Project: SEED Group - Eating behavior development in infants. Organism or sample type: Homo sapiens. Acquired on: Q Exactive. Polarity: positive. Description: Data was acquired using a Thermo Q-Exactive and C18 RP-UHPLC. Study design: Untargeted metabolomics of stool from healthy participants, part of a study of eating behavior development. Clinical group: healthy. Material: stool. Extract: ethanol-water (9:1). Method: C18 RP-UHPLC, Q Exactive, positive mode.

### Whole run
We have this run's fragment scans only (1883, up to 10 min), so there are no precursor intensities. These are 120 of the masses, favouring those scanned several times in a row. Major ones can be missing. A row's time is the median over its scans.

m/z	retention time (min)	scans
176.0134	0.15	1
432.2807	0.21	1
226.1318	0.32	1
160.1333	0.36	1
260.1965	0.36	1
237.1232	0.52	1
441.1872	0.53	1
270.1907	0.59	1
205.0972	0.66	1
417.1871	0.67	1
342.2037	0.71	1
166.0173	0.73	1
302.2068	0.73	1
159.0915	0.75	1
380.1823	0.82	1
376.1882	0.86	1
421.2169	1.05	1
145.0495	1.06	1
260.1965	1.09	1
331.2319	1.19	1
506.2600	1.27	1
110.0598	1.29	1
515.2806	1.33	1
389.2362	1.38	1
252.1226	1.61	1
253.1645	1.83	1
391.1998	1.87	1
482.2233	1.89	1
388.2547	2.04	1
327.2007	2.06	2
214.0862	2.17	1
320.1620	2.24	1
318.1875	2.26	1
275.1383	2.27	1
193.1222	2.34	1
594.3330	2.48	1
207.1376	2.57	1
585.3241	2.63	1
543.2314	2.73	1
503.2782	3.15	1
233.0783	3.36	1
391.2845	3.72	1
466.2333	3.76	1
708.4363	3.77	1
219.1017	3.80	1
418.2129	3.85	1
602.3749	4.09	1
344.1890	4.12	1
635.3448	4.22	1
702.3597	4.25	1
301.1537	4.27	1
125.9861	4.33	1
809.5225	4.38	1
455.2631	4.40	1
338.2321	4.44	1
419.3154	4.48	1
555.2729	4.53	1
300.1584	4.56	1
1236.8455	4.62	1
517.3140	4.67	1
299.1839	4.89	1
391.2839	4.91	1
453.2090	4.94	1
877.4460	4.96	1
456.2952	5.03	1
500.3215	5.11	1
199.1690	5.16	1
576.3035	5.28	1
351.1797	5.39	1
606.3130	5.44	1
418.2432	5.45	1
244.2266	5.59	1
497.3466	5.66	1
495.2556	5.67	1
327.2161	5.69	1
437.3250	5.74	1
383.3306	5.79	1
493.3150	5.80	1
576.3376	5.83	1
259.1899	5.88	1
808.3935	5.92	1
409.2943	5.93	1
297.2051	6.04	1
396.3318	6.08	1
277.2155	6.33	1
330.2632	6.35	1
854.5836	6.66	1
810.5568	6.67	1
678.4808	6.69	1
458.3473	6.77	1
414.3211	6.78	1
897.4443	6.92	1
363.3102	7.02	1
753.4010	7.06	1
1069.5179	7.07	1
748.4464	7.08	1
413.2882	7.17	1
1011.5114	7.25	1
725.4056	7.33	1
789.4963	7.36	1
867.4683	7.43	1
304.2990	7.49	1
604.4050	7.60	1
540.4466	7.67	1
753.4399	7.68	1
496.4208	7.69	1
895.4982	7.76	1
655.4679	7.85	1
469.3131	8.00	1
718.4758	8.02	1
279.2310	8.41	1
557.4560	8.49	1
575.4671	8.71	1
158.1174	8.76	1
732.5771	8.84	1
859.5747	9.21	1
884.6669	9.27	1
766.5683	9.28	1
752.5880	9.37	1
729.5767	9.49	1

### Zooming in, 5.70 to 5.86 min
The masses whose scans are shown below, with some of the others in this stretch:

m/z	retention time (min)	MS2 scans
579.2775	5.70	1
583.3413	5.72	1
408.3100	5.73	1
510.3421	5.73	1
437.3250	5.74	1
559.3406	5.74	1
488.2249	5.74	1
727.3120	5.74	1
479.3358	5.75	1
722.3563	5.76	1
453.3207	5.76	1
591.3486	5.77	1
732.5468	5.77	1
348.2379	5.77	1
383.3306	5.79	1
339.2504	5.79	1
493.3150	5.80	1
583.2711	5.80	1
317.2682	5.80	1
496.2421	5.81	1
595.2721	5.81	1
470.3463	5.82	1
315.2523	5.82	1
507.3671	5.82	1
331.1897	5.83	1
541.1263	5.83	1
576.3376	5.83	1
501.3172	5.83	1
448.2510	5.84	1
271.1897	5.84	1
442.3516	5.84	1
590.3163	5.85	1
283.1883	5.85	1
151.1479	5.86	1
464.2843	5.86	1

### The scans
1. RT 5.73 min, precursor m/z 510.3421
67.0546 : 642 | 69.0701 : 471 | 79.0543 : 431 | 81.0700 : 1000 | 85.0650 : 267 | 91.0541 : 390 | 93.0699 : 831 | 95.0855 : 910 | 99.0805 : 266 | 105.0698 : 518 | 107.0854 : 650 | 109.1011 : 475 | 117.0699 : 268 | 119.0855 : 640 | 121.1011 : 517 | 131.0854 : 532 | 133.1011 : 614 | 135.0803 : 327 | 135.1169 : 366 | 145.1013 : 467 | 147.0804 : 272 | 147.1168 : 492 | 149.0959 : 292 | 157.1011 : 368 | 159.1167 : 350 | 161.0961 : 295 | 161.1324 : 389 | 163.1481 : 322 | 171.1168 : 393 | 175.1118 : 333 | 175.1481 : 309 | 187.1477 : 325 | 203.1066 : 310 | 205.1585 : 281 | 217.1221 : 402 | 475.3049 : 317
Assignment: C28H48NO7+; most likely C28H44O7 as [M+NH4]+. No structure assigned.
Peak formulas, by exact mass:
  67.0546 C5H7+
  69.0701 C5H9+
  79.0543 C6H7+
  81.0700 C6H9+
  85.0650 C5H9O+
  91.0541 C7H7+
  93.0699 C7H9+
  95.0855 C7H11+
  99.0805 C6H11O+
  105.0698 C8H9+
  107.0854 C8H11+
  109.1011 C8H13+
  117.0699 C9H9+
  119.0855 C9H11+
  131.0854 C10H11+
  133.1011 C10H13+
  135.0803 C9H11O+
  135.1169 C10H15+
  145.1013 C11H13+
  147.0804 C10H11O+
  147.1168 C11H15+
  149.0959 C10H13O+
  157.1011 C12H13+
  159.1167 C12H15+
  161.0961 C11H13O+
  161.1324 C12H17+
  163.1481 C12H19+
  171.1168 C13H15+
  175.1118 C12H15O+
  175.1481 C13H19+
  187.1477 C14H19+
  203.1066 C13H15O2+
  205.1585 C14H21O+
  217.1221 C14H17O2+
  475.3049 C28H43O6+ loss of H2O + NH3

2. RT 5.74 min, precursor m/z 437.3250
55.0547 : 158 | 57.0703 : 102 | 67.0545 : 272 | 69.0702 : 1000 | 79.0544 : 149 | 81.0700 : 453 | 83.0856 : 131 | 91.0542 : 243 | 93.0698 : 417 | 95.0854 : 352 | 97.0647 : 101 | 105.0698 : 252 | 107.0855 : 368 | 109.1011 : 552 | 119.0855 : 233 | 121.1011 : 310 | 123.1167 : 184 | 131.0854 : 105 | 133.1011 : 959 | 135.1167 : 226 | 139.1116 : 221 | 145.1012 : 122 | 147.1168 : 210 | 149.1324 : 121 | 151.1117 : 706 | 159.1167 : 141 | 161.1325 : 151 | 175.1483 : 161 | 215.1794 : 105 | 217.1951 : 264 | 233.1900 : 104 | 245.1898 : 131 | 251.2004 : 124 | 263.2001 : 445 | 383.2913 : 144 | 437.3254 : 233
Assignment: Tentative composition C26H45O5+.
Peak formulas, by exact mass:
  55.0547 C4H7+
  57.0703 C4H9+
  67.0545 C5H7+
  69.0702 C5H9+
  79.0544 C6H7+
  81.0700 C6H9+
  83.0856 C6H11+
  91.0542 C7H7+
  93.0698 C7H9+
  95.0854 C7H11+
  97.0647 C6H9O+
  105.0698 C8H9+
  107.0855 C8H11+
  109.1011 C8H13+
  119.0855 C9H11+
  123.1167 C9H15+
  131.0854 C10H11+
  133.1011 C10H13+
  135.1167 C10H15+
  139.1116 C9H15O+
  145.1012 C11H13+
  147.1168 C11H15+
  149.1324 C11H17+
  151.1117 C10H15O+
  159.1167 C12H15+
  161.1325 C12H17+
  175.1483 C13H19+
  215.1794 C16H23+
  217.1951 C16H25+
  233.1900 C16H25O+
  245.1898 C17H25O+
  251.2004 C16H27O2+
  263.2001 C17H27O2+
  437.3254 C26H45O5+ precursor

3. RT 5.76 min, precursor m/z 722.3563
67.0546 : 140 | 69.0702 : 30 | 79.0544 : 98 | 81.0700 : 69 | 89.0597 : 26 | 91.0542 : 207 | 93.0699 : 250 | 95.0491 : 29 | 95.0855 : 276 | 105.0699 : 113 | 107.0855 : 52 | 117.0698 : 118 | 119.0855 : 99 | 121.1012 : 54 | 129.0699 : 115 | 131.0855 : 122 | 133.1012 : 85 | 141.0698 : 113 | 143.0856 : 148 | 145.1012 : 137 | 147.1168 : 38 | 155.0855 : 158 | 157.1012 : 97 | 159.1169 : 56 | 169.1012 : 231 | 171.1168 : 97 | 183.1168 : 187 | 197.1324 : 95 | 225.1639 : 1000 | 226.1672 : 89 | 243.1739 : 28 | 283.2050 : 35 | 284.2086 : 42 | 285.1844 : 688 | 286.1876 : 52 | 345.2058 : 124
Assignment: Candidate ion formulas, none certain: C33H56NO16+, score 0.62. The first would be C33H52O16 as [M+NH4]+. Under C33H56NO16+: assigned product ions: 345.2058 C21H29O4+, 285.1844 C19H25O2+, 225.1639 C17H21+, 197.1324 C15H17+, 183.1168 C14H15+, 171.1168 C13H15+, 169.1012 C13H13+, 159.1169 C12H15+, 157.1012 C12H13+, 155.0855 C12H11+, 145.1012 C11H13+, 143.0856 C11H11+, 141.0698 C11H9+, 133.1012 C10H13+, 131.0855 C10H11+, 129.0699 C10H9+, 119.0855 C9H11+, 117.0698 C9H9+, 107.0855 C8H11+, 105.0699 C8H9+, 95.0855 C7H11+, 93.0699 C7H9+, 91.0542 C7H7+, 81.0700 C6H9+, 79.0544 C6H7+, 67.0546 C5H7+.

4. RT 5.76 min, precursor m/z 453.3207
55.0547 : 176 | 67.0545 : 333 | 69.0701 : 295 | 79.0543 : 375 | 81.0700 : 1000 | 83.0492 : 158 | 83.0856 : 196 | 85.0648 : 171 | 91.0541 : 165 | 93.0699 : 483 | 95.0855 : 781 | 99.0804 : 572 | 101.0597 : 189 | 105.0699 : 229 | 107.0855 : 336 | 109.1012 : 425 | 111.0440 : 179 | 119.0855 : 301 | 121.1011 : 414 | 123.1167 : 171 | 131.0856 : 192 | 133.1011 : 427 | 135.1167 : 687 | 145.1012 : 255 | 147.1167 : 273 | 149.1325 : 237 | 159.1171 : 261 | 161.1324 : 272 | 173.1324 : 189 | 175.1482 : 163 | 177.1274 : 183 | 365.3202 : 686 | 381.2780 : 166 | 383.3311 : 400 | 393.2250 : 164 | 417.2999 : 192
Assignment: Composition C26H45O6+; not identified further.
Peak formulas, by exact mass:
  55.0547 C4H7+
  67.0545 C5H7+
  69.0701 C5H9+
  79.0543 C6H7+
  81.0700 C6H9+
  83.0492 C5H7O+
  83.0856 C6H11+
  85.0648 C5H9O+
  91.0541 C7H7+
  93.0699 C7H9+
  95.0855 C7H11+
  99.0804 C6H11O+
  101.0597 C5H9O2+
  105.0699 C8H9+
  107.0855 C8H11+
  109.1012 C8H13+
  111.0440 C6H7O2+
  119.0855 C9H11+
  123.1167 C9H15+
  131.0856 C10H11+
  133.1011 C10H13+
  135.1167 C10H15+
  145.1012 C11H13+
  147.1167 C11H15+
  149.1325 C11H17+
  159.1171 C12H15+
  161.1324 C12H17+
  173.1324 C13H17+
  175.1482 C13H19+
  177.1274 C12H17O+
  381.2780 C26H37O2+
  417.2999 C26H41O4+ loss of 2 H2O

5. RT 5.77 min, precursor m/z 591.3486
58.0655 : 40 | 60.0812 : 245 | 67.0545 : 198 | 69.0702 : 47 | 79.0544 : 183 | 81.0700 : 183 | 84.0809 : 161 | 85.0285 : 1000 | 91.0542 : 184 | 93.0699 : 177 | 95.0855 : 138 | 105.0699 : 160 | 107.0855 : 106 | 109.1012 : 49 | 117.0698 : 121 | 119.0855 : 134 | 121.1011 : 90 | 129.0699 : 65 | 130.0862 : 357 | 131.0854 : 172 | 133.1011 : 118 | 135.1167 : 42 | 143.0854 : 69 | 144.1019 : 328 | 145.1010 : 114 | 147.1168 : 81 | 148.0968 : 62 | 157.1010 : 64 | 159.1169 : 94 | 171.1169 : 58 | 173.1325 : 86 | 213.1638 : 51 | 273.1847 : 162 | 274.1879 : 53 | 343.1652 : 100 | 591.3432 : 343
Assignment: Tentative composition C28H51N2O11+. This ion alone may not settle the call.
Peak formulas, by exact mass:
  60.0812 C3H10N+
  67.0545 C5H7+
  69.0702 C5H9+
  79.0544 C6H7+
  81.0700 C6H9+
  84.0809 C5H10N+
  85.0285 C4H5O2+
  91.0542 C7H7+
  93.0699 C7H9+
  95.0855 C7H11+
  105.0699 C8H9+
  107.0855 C8H11+
  109.1012 C8H13+
  117.0698 C9H9+
  119.0855 C9H11+
  129.0699 C10H9+
  130.0862 C6H12NO2+
  131.0854 C10H11+
  133.1011 C10H13+
  135.1167 C10H15+
  143.0854 C11H11+
  144.1019 C7H14NO2+
  145.1010 C11H13+
  147.1168 C11H15+
  148.0968 C6H14NO3+
  157.1010 C12H13+
  159.1169 C12H15+
  171.1169 C13H15+
  173.1325 C13H17+
  213.1638 C16H21+
  273.1847 C18H25O2+
  591.3432 C28H51N2O11+ precursor

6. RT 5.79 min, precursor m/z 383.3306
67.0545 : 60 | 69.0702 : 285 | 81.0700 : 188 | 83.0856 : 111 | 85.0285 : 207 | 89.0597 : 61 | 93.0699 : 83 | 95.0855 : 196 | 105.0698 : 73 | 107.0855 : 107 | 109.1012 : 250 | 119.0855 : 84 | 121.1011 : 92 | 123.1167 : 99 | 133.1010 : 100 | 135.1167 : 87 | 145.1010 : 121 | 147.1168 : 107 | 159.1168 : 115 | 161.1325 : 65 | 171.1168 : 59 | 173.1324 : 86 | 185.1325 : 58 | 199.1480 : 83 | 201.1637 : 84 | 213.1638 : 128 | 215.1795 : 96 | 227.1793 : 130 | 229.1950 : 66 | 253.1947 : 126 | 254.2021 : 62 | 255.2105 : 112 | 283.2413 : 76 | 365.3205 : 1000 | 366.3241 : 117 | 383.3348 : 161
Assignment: Composition C27H43O+; not identified further.
Peak formulas, by exact mass:
  67.0545 C5H7+
  69.0702 C5H9+
  81.0700 C6H9+
  83.0856 C6H11+
  93.0699 C7H9+
  95.0855 C7H11+
  105.0698 C8H9+
  107.0855 C8H11+
  109.1012 C8H13+
  119.0855 C9H11+
  123.1167 C9H15+
  133.1010 C10H13+
  135.1167 C10H15+
  145.1010 C11H13+
  147.1168 C11H15+
  159.1168 C12H15+
  161.1325 C12H17+
  171.1168 C13H15+
  173.1324 C13H17+
  185.1325 C14H17+
  199.1480 C15H19+
  201.1637 C15H21+
  213.1638 C16H21+
  215.1795 C16H23+
  227.1793 C17H23+
  229.1950 C17H25+
  253.1947 C19H25+
  255.2105 C19H27+
  283.2413 C21H31+
  365.3205 C27H41+ loss of H2O
  383.3348 C27H43O+ precursor

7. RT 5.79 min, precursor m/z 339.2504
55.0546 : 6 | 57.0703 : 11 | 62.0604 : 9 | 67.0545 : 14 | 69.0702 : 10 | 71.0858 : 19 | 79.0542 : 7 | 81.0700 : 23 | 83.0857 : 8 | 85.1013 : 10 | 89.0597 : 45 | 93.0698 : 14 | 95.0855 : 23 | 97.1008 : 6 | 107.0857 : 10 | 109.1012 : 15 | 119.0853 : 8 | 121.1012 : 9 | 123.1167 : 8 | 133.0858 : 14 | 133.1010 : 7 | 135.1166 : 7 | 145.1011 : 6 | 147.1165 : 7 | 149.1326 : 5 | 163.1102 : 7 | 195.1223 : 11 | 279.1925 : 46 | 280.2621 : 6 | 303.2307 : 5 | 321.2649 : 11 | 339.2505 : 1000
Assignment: C18H36NaO4+; most likely C18H36O4 as [M+Na]+. No structure assigned.
Peak formulas, by exact mass:
  55.0546 C4H7+
  57.0703 C4H9+
  67.0545 C5H7+
  69.0702 C5H9+
  71.0858 C5H11+
  79.0542 C6H7+
  81.0700 C6H9+
  83.0857 C6H11+
  85.1013 C6H13+
  93.0698 C7H9+
  95.0855 C7H11+
  97.1008 C7H13+
  107.0857 C8H11+
  109.1012 C8H13+
  119.0853 C9H11+
  123.1167 C9H15+
  133.1010 C10H13+
  135.1166 C10H15+
  145.1011 C11H13+
  147.1165 C11H15+
  149.1326 C11H17+
  163.1102 C9H16NaO+
  279.1925 C15H28NaO3+ loss of C3H8O
  339.2505 C18H36NaO4+ precursor

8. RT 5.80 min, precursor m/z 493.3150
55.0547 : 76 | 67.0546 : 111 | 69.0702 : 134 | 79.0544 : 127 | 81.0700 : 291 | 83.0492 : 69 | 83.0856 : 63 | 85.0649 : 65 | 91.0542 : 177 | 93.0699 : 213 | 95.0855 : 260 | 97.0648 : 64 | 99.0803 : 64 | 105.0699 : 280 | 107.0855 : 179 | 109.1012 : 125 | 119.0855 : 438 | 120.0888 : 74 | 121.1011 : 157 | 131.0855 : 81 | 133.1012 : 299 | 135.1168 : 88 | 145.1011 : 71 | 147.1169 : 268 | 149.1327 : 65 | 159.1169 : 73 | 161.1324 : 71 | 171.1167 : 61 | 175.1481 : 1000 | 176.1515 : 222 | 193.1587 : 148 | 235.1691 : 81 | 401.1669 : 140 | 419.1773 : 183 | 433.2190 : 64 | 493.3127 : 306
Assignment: Appears at about the same time as scan 1, and the two masses fit one molecule, C28H44O7, as [M+NH4]+ there and [M+H]+ here. That would make the ion C28H45O7+.
Peak formulas, by exact mass:
  55.0547 C4H7+
  67.0546 C5H7+
  69.0702 C5H9+
  79.0544 C6H7+
  81.0700 C6H9+
  83.0492 C5H7O+
  83.0856 C6H11+
  85.0649 C5H9O+
  91.0542 C7H7+
  93.0699 C7H9+
  95.0855 C7H11+
  97.0648 C6H9O+
  99.0803 C6H11O+
  105.0699 C8H9+
  107.0855 C8H11+
  109.1012 C8H13+
  119.0855 C9H11+
  131.0855 C10H11+
  133.1012 C10H13+
  135.1168 C10H15+
  145.1011 C11H13+
  147.1169 C11H15+
  149.1327 C11H17+
  159.1169 C12H15+
  161.1324 C12H17+
  171.1167 C13H15+
  175.1481 C13H19+
  193.1587 C13H21O+
  235.1691 C15H23O2+
  493.3127 C28H45O7+ precursor

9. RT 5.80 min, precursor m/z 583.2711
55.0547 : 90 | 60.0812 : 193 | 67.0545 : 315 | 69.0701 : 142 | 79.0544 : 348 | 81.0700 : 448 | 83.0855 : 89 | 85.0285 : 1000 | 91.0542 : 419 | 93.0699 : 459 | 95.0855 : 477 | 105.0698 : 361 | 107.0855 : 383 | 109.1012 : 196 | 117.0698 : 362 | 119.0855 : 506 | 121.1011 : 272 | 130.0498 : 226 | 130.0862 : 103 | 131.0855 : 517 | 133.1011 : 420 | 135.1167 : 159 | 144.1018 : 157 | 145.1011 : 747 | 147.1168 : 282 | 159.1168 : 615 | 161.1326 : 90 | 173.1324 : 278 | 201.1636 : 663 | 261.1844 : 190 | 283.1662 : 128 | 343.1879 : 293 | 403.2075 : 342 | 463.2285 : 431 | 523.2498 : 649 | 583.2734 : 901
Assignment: C27H44NaO12+; most likely C27H44O12 as [M+Na]+. No structure assigned. This ion alone may not settle the call.
Peak formulas, by exact mass:
  55.0547 C4H7+
  67.0545 C5H7+
  69.0701 C5H9+
  79.0544 C6H7+
  81.0700 C6H9+
  83.0855 C6H11+
  85.0285 C4H5O2+
  91.0542 C7H7+
  93.0699 C7H9+
  95.0855 C7H11+
  105.0698 C8H9+
  107.0855 C8H11+
  109.1012 C8H13+
  117.0698 C9H9+
  119.0855 C9H11+
  131.0855 C10H11+
  133.1011 C10H13+
  135.1167 C10H15+
  145.1011 C11H13+
  147.1168 C11H15+
  159.1168 C12H15+
  161.1326 C12H17+
  173.1324 C13H17+
  201.1636 C15H21+
  261.1844 C17H25O2+
  283.1662 C17H24NaO2+
  343.1879 C19H28NaO4+
  403.2075 C21H32NaO6+
  463.2285 C23H36NaO8+
  523.2498 C25H40NaO10+ loss of C2H4O2
  583.2734 C27H44NaO12+ precursor

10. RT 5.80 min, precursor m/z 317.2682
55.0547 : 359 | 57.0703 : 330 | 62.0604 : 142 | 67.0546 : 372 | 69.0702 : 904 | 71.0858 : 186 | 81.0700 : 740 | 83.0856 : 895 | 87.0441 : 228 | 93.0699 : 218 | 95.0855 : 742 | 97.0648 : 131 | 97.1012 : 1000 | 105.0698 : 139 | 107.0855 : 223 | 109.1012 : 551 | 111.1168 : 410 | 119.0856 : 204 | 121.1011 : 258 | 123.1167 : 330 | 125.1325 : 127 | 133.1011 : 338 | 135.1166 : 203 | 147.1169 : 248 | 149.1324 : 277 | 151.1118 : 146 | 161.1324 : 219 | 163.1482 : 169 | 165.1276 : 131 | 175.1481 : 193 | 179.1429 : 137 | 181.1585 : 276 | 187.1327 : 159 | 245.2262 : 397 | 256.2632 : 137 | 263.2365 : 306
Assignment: Comes out with scan 7, and the two masses fit one molecule, C18H36O4, as [M+Na]+ there and [M+H]+ here. Likely 9,10-Dihydroxystearic acid, CCCCCCCCC(O)C(O)CCCCCCCC(=O)O or a close isomer (C18H36O4, [M+H]+).
Peak formulas, by exact mass:
  55.0547 C4H7+
  57.0703 C4H9+
  67.0546 C5H7+
  69.0702 C5H9+
  71.0858 C5H11+
  81.0700 C6H9+
  83.0856 C6H11+
  87.0441 C4H7O2+
  93.0699 C7H9+
  95.0855 C7H11+
  97.0648 C6H9O+
  97.1012 C7H13+
  105.0698 C8H9+
  107.0855 C8H11+
  109.1012 C8H13+
  111.1168 C8H15+
  119.0856 C9H11+
  123.1167 C9H15+
  125.1325 C9H17+
  133.1011 C10H13+
  135.1166 C10H15+
  147.1169 C11H15+
  149.1324 C11H17+
  151.1118 C10H15O+
  161.1324 C12H17+
  163.1482 C12H19+
  165.1276 C11H17O+
  187.1327 C10H19O3+
  245.2262 C18H29+
  263.2365 C18H31O+ loss of 3 H2O

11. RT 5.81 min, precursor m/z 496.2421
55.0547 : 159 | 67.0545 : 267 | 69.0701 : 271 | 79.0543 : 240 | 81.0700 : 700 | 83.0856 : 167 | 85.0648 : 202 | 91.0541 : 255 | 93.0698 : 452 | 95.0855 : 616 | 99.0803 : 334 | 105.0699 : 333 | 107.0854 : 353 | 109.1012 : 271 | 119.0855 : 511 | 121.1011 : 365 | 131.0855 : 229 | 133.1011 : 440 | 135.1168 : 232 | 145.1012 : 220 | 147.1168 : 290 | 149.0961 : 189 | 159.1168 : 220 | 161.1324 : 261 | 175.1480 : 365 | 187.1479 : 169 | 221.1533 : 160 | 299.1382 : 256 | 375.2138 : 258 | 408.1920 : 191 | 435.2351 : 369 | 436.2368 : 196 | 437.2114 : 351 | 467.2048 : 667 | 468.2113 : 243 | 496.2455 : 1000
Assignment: Neutral losses: C2H4 to 468.2113. By mass alone: 161.1324 C12H17+, 159.1168 C12H15+, 147.1168 C11H15+, 145.1012 C11H13+, 135.1168 C10H15+, 133.1011 C10H13+, 131.0855 C10H11+, 119.0855 C9H11+, 109.1012 C8H13+, 107.0854 C8H11+, 105.0699 C8H9+, 95.0855 C7H11+, 93.0698 C7H9+, 91.0541 C7H7+, 83.0856 C6H11+, 81.0700 C6H9+, 79.0543 C6H7+, 69.0701 C5H9+, 67.0545 C5H7+, 55.0547 C4H7+.

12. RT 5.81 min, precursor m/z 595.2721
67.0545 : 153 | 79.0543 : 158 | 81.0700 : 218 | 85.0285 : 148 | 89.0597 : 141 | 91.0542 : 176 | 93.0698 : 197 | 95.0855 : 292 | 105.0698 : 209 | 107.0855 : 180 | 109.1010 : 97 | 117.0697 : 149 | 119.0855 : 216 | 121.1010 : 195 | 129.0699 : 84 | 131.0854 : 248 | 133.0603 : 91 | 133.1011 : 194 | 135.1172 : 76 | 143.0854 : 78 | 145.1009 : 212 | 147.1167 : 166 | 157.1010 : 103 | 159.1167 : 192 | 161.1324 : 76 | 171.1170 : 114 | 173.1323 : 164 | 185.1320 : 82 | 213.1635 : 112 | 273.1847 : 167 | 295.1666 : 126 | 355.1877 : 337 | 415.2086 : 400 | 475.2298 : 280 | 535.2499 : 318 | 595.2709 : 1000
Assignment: Neutral losses: C2H4O2 to 535.2499, C6H12O6 to 415.2086. By mass alone: 173.1323 C13H17+, 171.1170 C13H15+, 161.1324 C12H17+, 159.1167 C12H15+, 157.1010 C12H13+, 147.1167 C11H15+, 145.1009 C11H13+, 143.0854 C11H11+, 135.1172 C10H15+, 133.1011 C10H13+, 131.0854 C10H11+, 129.0699 C10H9+, 119.0855 C9H11+, 117.0697 C9H9+, 109.1010 C8H13+, 107.0855 C8H11+, 105.0698 C8H9+, 95.0855 C7H11+, 93.0698 C7H9+, 91.0542 C7H7+, 89.0597 C4H9O2+, 85.0285 C4H5O2+, 81.0700 C6H9+, 79.0543 C6H7+, 67.0545 C5H7+.

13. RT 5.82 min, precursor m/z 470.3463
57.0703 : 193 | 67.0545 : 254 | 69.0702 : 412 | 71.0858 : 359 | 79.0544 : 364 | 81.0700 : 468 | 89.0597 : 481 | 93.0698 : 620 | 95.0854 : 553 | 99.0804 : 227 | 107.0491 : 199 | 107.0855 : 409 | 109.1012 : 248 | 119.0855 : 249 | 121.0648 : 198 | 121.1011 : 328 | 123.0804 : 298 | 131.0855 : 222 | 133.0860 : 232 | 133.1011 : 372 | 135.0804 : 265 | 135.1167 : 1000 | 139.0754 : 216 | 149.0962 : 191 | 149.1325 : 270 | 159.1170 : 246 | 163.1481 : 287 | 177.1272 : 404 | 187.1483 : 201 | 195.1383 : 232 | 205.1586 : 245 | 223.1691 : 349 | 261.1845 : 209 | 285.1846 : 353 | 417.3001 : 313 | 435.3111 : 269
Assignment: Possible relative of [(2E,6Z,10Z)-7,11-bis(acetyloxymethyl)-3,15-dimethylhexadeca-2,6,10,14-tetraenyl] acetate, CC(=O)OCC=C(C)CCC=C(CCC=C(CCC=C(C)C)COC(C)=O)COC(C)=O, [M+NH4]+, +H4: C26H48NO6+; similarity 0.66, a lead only. Candidate ion formulas, none certain: C26H48NO6+, score 0.76. Under C26H48NO6+: fragments: 435.3111 C26H43O5+, 417.3001 C26H41O4+, 223.1691 C14H23O2+, 205.1586 C14H21O+, 195.1383 C12H19O2+, 187.1483 C14H19+, 177.1272 C12H17O+, 163.1481 C12H19+, 159.1170 C12H15+, 149.1325 C11H17+, 149.0962 C10H13O+, 139.0754 C8H11O2+, 135.1167 C10H15+, 135.0804 C9H11O+, 133.1011 C10H13+, 131.0855 C10H11+, 123.0804 C8H11O+, 121.0648 C8H9O+, 119.0855 C9H11+, 109.1012 C8H13+, 107.0855 C8H11+, 107.0491 C7H7O+, 99.0804 C6H11O+, 95.0854 C7H11+, 93.0698 C7H9+, 81.0700 C6H9+, 79.0544 C6H7+, 71.0858 C5H11+, 69.0702 C5H9+, 67.0545 C5H7+, 57.0703 C4H9+. Neutral losses: H2O + NH3 to 435.3111.

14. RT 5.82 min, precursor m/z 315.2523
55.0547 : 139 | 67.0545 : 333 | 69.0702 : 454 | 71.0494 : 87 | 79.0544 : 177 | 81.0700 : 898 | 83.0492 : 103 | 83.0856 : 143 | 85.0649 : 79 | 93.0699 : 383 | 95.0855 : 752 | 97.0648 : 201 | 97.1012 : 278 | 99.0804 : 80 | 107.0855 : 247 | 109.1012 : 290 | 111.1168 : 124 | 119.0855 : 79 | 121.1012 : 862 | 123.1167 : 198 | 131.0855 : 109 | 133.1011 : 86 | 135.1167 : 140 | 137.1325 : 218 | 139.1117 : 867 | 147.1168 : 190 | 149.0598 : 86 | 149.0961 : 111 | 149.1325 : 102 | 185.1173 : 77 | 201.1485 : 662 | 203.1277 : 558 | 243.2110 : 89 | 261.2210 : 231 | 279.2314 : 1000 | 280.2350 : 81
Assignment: Probably FA 18:1;O2, C18H34O4, as [M+H]+.
Peak formulas, by exact mass:
  55.0547 C4H7+
  67.0545 C5H7+
  69.0702 C5H9+
  71.0494 C4H7O+
  79.0544 C6H7+
  81.0700 C6H9+
  83.0492 C5H7O+
  83.0856 C6H11+
  85.0649 C5H9O+
  93.0699 C7H9+
  95.0855 C7H11+
  97.0648 C6H9O+
  97.1012 C7H13+
  99.0804 C6H11O+
  107.0855 C8H11+
  109.1012 C8H13+
  111.1168 C8H15+
  119.0855 C9H11+
  123.1167 C9H15+
  131.0855 C10H11+
  133.1011 C10H13+
  135.1167 C10H15+
  137.1325 C10H17+
  139.1117 C9H15O+
  147.1168 C11H15+
  149.0961 C10H13O+
  149.1325 C11H17+
  185.1173 C10H17O3+
  201.1485 C11H21O3+
  203.1277 C10H19O4+
  243.2110 C18H27+
  261.2210 C18H29O+ loss of 3 H2O
  279.2314 C18H31O2+ loss of 2 H2O

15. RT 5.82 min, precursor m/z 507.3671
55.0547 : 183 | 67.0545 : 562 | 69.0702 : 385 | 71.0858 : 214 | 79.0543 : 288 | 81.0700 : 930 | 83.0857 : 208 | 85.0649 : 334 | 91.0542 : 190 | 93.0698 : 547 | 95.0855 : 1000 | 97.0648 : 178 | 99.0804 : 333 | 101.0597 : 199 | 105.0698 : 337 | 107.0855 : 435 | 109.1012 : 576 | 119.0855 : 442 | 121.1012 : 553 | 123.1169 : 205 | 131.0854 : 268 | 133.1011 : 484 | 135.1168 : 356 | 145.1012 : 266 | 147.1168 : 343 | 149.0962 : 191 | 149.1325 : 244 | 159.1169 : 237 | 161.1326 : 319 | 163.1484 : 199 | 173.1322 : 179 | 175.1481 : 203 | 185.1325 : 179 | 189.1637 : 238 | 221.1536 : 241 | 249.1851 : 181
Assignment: Composition C30H51O6+; not identified further.
Peak formulas, by exact mass:
  55.0547 C4H7+
  67.0545 C5H7+
  69.0702 C5H9+
  71.0858 C5H11+
  79.0543 C6H7+
  81.0700 C6H9+
  83.0857 C6H11+
  85.0649 C5H9O+
  91.0542 C7H7+
  93.0698 C7H9+
  95.0855 C7H11+
  97.0648 C6H9O+
  99.0804 C6H11O+
  101.0597 C5H9O2+
  105.0698 C8H9+
  107.0855 C8H11+
  109.1012 C8H13+
  119.0855 C9H11+
  123.1169 C9H15+
  131.0854 C10H11+
  133.1011 C10H13+
  135.1168 C10H15+
  145.1012 C11H13+
  147.1168 C11H15+
  149.0962 C10H13O+
  149.1325 C11H17+
  159.1169 C12H15+
  161.1326 C12H17+
  163.1484 C12H19+
  173.1322 C13H17+
  175.1481 C13H19+
  185.1325 C14H17+
  189.1637 C14H21+
  221.1536 C14H21O2+
  249.1851 C16H25O2+

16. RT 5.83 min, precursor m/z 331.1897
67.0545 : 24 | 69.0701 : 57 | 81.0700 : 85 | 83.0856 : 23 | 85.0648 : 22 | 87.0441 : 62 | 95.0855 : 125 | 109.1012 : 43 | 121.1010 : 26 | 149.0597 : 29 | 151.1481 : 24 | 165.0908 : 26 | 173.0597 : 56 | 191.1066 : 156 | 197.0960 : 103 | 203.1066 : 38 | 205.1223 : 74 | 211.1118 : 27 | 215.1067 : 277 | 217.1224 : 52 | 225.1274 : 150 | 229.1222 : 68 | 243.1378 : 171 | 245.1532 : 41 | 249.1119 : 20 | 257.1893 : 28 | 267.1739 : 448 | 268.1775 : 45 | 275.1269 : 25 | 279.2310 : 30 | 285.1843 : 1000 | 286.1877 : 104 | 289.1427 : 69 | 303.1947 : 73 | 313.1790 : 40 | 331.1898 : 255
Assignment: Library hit: carnosol; C20H26O4; [M+H]+; C123CCCC(C)(C)C1CC(OC2=O)c1cc(C(C)C)c(O)c(O)c13.
Peak formulas, by exact mass:
  165.0908 C10H13O2+
  173.0597 C11H9O2+
  191.1066 C12H15O2+
  197.0960 C14H13O+
  203.1066 C13H15O2+
  205.1223 C13H17O2+
  211.1118 C15H15O+
  215.1067 C14H15O2+
  217.1224 C14H17O2+
  225.1274 C16H17O+
  229.1222 C15H17O2+
  243.1378 C16H19O2+ loss of C4H8O2
  245.1532 C16H21O2+ loss of C4H6O2
  249.1119 C14H17O4+ loss of C6H10
  257.1893 C18H25O+ loss of C2H2O3
  267.1739 C19H23O+ loss of CH2O2 + H2O
  275.1269 C16H19O4+ loss of C4H8
  285.1843 C19H25O2+ loss of CH2O2
  289.1427 C17H21O4+ loss of C3H6
  303.1947 C19H27O3+ loss of CO
  313.1790 C20H25O3+ loss of H2O
  331.1898 C20H27O4+ precursor

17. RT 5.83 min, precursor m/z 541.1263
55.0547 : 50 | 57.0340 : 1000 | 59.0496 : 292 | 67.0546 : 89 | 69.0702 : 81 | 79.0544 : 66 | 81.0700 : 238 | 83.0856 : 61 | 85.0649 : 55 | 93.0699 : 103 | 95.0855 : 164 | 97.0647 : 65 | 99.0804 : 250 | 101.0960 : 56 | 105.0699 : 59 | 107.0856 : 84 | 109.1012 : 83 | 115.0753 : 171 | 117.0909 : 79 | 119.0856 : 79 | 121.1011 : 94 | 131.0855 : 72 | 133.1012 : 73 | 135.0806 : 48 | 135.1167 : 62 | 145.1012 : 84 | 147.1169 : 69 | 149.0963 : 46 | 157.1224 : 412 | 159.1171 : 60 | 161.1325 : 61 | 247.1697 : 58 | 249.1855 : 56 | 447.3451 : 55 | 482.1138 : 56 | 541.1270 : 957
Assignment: Candidate ion formulas, none certain: C34H21O7+, score 0.10. By mass alone: 161.1325 C12H17+, 159.1171 C12H15+, 157.1224 C9H17O2+, 147.1169 C11H15+, 145.1012 C11H13+, 135.1167 C10H15+, 133.1012 C10H13+, 131.0855 C10H11+, 119.0856 C9H11+, 109.1012 C8H13+, 107.0856 C8H11+, 105.0699 C8H9+, 95.0855 C7H11+, 93.0699 C7H9+, 85.0649 C5H9O+, 83.0856 C6H11+, 81.0700 C6H9+, 79.0544 C6H7+, 69.0702 C5H9+, 67.0546 C5H7+, 59.0496 C3H7O+, 57.0340 C3H5O+, 55.0547 C4H7+.

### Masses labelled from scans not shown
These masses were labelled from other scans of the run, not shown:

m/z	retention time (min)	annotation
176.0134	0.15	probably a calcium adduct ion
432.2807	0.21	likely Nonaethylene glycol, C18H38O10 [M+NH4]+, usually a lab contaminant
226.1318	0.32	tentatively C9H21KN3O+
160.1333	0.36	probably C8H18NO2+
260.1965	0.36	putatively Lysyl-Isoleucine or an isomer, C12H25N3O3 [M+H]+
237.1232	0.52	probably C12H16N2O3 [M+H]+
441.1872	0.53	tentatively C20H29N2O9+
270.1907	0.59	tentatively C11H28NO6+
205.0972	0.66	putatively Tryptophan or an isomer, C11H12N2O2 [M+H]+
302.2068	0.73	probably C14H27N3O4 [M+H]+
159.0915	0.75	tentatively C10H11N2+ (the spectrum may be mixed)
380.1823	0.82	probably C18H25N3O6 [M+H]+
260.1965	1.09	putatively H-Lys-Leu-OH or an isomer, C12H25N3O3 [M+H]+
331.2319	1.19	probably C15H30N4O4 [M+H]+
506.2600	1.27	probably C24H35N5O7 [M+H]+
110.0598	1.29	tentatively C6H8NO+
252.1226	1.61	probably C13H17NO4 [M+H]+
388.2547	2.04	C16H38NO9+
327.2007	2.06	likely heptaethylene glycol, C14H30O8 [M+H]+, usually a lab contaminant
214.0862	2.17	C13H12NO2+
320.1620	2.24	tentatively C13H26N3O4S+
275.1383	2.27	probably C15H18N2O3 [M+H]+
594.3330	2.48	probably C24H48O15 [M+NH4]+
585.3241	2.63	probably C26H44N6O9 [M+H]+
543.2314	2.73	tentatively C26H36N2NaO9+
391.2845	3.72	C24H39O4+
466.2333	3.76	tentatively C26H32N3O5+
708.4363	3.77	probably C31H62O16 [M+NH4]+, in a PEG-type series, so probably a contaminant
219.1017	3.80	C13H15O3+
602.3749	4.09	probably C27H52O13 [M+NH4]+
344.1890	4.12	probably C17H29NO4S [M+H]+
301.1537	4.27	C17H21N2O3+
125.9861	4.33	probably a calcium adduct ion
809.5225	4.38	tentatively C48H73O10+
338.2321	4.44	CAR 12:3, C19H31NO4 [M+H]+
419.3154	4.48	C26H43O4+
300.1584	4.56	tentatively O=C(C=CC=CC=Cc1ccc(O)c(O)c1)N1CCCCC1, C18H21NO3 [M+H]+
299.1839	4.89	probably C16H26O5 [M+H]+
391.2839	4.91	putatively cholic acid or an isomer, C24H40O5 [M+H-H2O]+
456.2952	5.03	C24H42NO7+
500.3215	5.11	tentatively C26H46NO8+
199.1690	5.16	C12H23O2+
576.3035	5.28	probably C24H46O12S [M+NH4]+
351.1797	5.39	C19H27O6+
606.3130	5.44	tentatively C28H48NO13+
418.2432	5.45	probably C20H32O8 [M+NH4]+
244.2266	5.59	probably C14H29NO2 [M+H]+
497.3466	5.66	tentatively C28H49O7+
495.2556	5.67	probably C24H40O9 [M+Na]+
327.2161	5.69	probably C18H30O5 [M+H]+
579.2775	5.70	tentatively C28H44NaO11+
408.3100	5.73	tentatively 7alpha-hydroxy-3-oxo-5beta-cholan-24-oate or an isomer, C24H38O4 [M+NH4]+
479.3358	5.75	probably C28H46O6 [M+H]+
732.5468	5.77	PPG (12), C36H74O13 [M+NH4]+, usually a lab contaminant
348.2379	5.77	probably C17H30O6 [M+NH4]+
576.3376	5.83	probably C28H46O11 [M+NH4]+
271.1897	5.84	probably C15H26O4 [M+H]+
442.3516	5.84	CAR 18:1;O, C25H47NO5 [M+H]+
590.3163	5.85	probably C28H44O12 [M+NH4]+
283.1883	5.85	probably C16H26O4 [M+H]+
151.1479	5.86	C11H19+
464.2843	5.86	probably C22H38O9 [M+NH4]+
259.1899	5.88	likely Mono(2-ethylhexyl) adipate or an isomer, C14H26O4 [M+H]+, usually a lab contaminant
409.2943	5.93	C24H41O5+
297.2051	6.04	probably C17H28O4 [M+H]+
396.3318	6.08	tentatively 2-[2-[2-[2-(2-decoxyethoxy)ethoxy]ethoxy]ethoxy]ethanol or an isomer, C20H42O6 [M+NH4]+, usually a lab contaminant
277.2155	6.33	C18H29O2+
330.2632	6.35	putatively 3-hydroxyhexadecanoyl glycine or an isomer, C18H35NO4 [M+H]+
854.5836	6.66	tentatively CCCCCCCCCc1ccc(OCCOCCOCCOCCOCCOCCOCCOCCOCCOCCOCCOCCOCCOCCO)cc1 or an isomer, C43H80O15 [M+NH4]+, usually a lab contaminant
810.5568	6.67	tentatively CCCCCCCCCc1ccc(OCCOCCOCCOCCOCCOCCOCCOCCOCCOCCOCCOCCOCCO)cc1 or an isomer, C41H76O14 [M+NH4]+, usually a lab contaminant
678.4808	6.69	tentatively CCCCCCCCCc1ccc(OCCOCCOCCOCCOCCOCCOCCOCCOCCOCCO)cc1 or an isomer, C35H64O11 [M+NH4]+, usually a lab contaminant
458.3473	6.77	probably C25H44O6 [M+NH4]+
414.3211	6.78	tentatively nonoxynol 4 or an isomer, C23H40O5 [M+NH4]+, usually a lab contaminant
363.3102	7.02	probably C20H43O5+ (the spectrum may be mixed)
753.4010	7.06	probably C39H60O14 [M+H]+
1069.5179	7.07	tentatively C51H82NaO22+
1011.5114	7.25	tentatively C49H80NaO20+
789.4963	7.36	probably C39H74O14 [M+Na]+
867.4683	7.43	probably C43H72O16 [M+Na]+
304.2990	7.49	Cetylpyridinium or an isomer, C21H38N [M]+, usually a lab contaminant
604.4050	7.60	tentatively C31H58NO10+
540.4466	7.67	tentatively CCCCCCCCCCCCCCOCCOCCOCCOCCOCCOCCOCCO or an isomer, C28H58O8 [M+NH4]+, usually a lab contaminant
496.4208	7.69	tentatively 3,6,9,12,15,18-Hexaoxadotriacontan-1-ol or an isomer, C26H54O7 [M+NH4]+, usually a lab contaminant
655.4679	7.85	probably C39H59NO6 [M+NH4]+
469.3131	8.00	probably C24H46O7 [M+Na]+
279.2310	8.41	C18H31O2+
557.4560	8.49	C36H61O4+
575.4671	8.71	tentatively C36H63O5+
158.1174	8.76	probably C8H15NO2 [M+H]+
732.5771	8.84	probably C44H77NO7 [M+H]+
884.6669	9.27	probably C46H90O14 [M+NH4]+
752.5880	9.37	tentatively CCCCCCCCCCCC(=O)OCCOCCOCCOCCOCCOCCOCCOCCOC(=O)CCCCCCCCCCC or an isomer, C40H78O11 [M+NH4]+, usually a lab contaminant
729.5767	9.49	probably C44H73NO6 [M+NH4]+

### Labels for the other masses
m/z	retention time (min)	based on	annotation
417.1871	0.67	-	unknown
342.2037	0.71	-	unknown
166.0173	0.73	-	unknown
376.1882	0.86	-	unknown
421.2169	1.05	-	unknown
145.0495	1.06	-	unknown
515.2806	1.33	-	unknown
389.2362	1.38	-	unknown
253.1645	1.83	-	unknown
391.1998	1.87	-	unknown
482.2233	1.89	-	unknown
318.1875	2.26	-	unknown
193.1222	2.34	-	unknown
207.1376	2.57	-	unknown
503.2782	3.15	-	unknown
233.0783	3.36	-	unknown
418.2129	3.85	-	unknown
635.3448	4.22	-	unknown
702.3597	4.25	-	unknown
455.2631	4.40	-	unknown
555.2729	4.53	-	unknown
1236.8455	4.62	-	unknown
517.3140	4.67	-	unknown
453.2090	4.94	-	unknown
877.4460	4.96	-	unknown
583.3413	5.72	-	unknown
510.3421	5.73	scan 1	probably C28H44O7 [M+NH4]+
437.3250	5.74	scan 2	tentatively C26H45O5+
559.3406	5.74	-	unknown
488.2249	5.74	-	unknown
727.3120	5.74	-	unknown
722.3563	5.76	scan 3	unknown
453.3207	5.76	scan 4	C26H45O6+
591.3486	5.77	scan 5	tentatively C28H51N2O11+
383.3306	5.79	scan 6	C27H43O+
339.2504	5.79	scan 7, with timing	probably [M+Na]+ of the molecule that gives 317.2682 (likely 9,10-Dihydroxystearic acid or an isomer)
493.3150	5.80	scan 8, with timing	probably [M+H]+ of the molecule that gives 510.3421 (C28H44O7)
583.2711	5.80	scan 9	probably C27H44O12 [M+Na]+
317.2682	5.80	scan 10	likely 9,10-Dihydroxystearic acid or an isomer, C18H36O4 [M+H]+
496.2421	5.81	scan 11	unknown
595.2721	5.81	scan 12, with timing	probably [M+Na]+ of the molecule that gives 590.3163 (C28H44O12)
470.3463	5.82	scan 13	unknown
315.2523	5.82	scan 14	likely FA 18:1;O2, C18H34O4 [M+H]+
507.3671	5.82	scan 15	C30H51O6+
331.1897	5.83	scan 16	putatively carnosol, C20H26O4 [M+H]+
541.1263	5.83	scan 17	unknown
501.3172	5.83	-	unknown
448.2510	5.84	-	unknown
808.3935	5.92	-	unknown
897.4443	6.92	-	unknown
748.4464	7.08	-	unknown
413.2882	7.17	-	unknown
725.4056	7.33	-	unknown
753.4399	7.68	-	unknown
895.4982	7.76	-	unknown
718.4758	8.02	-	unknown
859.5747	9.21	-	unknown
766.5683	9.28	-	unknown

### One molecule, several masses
- At 5.73 min, 2 masses probably come from one molecule, C28H44O7: 510.3421 [M+NH4]+ and 493.3150 [M+H]+.
- At 5.80 min, 2 masses probably come from one molecule, likely 9,10-Dihydroxystearic acid or an isomer (C18H36O4): 317.2682 [M+H]+ and 339.2504 [M+Na]+.
- At 5.85 min, 2 masses probably come from one molecule, C28H44O12: 590.3163 [M+NH4]+ and 595.2721 [M+Na]+.